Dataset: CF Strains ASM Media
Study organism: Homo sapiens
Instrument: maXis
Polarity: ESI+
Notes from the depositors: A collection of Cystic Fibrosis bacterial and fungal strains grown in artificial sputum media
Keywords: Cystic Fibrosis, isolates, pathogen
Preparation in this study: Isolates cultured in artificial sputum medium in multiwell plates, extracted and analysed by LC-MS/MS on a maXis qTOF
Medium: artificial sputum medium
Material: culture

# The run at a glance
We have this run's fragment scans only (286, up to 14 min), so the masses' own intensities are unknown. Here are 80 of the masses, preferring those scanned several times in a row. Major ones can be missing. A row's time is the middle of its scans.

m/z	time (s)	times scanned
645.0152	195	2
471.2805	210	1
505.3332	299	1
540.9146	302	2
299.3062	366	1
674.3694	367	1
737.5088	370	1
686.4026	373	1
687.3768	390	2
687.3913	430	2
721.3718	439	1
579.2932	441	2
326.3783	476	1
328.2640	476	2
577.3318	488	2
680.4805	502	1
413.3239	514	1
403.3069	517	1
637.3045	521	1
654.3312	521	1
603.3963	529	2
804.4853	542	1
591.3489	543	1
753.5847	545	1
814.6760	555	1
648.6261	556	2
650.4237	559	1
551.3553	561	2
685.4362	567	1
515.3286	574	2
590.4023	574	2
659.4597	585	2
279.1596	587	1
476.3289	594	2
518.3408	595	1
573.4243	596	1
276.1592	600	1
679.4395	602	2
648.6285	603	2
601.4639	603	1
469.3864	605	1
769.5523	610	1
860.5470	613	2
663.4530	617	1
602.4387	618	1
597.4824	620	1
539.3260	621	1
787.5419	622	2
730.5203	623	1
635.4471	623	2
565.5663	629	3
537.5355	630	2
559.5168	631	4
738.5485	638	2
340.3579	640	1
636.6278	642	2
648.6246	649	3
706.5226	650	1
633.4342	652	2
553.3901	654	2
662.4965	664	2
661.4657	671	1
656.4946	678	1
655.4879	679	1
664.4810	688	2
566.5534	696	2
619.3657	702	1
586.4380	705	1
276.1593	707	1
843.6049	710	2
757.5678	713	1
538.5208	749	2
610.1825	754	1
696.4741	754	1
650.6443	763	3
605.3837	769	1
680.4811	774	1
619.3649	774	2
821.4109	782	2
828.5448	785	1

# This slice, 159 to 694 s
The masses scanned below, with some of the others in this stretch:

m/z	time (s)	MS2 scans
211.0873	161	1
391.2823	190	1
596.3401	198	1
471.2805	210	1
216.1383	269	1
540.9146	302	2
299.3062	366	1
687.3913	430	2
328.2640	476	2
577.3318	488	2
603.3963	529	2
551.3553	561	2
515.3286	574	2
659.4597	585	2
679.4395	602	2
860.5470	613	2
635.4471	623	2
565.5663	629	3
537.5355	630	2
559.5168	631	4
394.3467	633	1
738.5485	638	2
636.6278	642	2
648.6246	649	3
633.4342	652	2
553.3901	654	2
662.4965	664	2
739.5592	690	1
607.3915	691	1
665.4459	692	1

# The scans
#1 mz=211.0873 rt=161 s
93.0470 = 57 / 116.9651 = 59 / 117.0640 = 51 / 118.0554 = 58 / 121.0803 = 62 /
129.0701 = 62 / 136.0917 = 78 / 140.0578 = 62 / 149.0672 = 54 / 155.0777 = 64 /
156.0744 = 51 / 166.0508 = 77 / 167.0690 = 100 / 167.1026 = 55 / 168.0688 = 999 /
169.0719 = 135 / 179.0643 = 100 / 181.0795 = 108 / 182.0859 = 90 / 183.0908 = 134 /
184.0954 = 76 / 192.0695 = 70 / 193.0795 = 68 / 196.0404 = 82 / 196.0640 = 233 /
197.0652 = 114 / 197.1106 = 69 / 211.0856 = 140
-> Ion C13H11N2O+, likely [M+H]+ of C13H10N2O; structure open. Estimated probability 0.94.
Candidates, with the chance of each: Pyocyanin, C[n+]1c2ccccc2nc2c([O-])cccc21 as [M+H]+ 24% | 1-Methoxyphenazine, COc1cccc2nc3ccccc3nc12 as [M+H]+ 11% | C[n+]1c2ccccc2nc2cc(O)ccc21 as [M]+ 8% | not listed 57%
Assigned peaks: 129.0701: C10H9+ loss of C3H2N2O | 183.0908: C12H11N2+ loss of CO | 211.0856: C13H11N2O+ precursor

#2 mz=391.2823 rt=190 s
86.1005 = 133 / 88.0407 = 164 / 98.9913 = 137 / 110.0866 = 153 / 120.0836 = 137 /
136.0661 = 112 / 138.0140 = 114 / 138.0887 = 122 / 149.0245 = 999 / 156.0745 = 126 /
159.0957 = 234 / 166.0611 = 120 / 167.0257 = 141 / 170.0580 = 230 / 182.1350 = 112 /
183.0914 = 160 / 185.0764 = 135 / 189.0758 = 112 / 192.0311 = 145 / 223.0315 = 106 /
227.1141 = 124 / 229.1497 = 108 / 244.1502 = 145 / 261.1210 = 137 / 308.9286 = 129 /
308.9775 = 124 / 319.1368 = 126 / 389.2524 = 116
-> Tentative composition C24H39O4+. A better scan would help confirm this. Much of the strong signal is not assigned to this ion.

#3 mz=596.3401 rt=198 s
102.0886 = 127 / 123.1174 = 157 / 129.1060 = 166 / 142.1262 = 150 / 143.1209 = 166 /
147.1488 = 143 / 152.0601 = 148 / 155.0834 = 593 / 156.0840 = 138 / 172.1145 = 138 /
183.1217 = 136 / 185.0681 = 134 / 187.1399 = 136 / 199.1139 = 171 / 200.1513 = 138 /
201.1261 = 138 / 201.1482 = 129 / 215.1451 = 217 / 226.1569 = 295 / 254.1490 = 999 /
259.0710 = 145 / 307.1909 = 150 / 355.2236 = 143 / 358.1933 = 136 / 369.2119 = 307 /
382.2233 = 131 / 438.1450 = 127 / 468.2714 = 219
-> By mass alone: 147.1488 C7H19N2O+, 123.1174 C9H15+.

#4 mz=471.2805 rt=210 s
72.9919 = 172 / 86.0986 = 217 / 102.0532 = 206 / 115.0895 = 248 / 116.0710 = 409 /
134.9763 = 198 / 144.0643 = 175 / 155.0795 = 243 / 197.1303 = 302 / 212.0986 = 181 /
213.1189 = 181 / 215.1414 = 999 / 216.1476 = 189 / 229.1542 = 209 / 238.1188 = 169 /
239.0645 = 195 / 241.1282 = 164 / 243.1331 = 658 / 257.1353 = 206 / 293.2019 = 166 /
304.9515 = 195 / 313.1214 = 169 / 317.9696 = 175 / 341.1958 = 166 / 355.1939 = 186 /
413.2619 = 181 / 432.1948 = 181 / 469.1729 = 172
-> Tentative composition C22H39N4O7+. The call may need more than this one scan. Estimated probability 0.61.
Assigned peaks: 72.9919: C2HO3+ | 116.0710: C5H10NO2+ | 213.1189: C5H17N4O5+ | 229.1542: C11H21N2O3+ | 238.1188: C11H16N3O3+ | 239.0645: C10H11N2O5+ | 243.1331: C11H19N2O4+ | 257.1353: C8H21N2O7+ | 293.2019: C20H25N2+ | 413.2619: C21H37N2O6+ loss of CH2N2O

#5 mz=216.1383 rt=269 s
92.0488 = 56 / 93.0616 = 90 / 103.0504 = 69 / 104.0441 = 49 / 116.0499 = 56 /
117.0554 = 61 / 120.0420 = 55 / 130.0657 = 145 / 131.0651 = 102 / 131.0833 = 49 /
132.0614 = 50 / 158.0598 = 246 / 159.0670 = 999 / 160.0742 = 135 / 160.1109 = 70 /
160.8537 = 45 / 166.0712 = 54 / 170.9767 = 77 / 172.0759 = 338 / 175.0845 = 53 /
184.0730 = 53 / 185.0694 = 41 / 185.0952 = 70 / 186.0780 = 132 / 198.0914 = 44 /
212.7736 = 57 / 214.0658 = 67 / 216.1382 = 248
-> Ion C14H18NO+, likely [M+H]+ of C14H17NO; structure open. Estimated probability 0.98.
Candidates for C14H17NO [M+H]+, with the chance of each: Pseudane V, CCCCCc1cc(=O)c2ccccc2[nH]1 21% | 2-isopentylquinoline-4-one, CC(C)CCc1cc(=O)c2ccccc2[nH]1 4% | not listed 75%
Assigned peaks: 92.0488: C6H6N+ | 116.0499: C8H6N+ | 130.0657: C9H8N+ loss of C5H10O | 158.0598: C10H8NO+ loss of C4H10 | 160.1109: C11H14N+ loss of C3H4O | 172.0759: C11H10NO+ loss of C3H8 | 185.0952: C13H13O+ loss of CH5N | 216.1382: C14H18NO+ precursor

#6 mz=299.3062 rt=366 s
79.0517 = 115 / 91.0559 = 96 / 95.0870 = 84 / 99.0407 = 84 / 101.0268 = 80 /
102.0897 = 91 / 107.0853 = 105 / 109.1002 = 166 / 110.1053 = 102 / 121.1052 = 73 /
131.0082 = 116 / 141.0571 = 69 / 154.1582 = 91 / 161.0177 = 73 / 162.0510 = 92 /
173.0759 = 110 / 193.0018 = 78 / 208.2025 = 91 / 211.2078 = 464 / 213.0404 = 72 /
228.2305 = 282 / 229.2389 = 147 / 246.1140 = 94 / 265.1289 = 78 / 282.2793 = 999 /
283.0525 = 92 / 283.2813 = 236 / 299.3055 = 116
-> Ion C18H39N2O+, likely [M+H]+ of C18H38N2O; structure open. Estimated probability 0.99.
Assigned peaks: 107.0853: C8H11+ | 109.1002: C8H13+ | 154.1582: C10H20N+ | 228.2305: C14H30NO+ loss of C4H9N | 282.2793: C18H36NO+ loss of NH3 | 299.3055: C18H39N2O+ precursor

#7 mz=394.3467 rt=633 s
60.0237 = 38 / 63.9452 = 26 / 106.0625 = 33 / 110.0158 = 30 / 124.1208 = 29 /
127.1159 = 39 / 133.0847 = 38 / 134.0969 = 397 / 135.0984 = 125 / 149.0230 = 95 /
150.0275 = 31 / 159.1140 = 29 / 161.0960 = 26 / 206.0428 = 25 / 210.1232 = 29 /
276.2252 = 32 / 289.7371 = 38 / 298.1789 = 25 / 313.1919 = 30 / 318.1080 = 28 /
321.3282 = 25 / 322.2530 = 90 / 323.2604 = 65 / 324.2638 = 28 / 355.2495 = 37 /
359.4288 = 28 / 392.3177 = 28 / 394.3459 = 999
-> Ion C28H44N+, likely [M+H]+ of C28H43N; structure open. Estimated probability 0.96.
Assigned peaks: 134.0969: C9H12N+ | 322.2530: C23H32N+ loss of C5H12 | 394.3459: C28H44N+ precursor

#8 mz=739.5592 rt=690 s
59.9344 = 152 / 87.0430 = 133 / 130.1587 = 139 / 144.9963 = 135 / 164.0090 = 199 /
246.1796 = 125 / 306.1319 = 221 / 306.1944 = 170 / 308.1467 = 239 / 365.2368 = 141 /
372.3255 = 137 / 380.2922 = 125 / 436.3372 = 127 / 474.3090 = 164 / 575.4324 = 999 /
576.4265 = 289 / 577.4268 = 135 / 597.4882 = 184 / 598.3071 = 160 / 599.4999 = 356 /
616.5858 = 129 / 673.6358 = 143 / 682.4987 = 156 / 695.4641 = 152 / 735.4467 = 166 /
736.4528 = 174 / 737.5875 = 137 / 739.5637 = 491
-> By mass alone: 130.1587 C8H20N+, 87.0430 C4H7O2+.

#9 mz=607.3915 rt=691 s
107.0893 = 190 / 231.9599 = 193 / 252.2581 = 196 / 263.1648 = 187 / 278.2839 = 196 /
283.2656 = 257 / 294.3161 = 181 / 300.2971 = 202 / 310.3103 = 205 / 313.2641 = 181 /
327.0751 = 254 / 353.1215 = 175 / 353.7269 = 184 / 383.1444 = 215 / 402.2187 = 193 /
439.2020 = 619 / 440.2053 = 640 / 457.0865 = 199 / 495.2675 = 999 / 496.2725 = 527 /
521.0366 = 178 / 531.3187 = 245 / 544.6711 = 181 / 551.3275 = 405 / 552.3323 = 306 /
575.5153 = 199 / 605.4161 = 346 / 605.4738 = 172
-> Tentative composition C38H56O4P+. A better scan would help confirm this.

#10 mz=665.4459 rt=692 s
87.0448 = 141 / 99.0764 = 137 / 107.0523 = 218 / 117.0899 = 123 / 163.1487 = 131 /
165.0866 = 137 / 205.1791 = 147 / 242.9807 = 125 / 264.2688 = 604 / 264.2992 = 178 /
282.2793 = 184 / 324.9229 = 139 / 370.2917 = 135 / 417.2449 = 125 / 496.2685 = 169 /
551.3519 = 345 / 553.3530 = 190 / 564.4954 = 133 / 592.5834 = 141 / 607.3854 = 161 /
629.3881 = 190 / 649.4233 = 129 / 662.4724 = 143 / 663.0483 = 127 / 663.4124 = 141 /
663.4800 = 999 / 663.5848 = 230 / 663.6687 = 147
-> By mass alone: 163.1487 C12H19+, 87.0448 C4H7O2+.

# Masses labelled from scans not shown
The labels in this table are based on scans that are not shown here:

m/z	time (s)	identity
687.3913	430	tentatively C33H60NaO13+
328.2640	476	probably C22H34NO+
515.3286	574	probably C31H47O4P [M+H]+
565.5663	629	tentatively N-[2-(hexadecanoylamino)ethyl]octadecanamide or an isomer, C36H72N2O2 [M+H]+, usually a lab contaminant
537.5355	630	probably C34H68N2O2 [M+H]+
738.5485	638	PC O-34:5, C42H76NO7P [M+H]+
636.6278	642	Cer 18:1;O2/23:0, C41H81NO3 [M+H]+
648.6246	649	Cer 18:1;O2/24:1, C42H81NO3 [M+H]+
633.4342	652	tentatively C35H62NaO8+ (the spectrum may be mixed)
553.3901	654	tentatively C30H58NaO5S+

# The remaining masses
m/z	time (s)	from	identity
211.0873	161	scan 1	probably C13H10N2O [M+H]+
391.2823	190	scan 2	tentatively C24H39O4+ (the spectrum may be mixed)
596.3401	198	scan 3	unknown
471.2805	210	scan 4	tentatively C22H39N4O7+
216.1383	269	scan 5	probably C14H17NO [M+H]+
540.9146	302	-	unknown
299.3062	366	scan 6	probably C18H38N2O [M+H]+
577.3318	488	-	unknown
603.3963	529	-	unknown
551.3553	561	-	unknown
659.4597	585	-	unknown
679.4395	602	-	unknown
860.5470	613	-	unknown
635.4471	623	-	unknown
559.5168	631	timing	probably [M+Na]+ of the molecule that gives 537.5355 (C34H68N2O2)
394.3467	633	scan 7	probably C28H43N [M+H]+
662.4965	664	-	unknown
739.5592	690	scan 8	unknown
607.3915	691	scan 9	tentatively C38H56O4P+
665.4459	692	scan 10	unknown

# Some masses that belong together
- At 630 s, 2 masses probably come from one molecule, C34H68N2O2: 537.5355 [M+H]+ and 559.5168 [M+Na]+.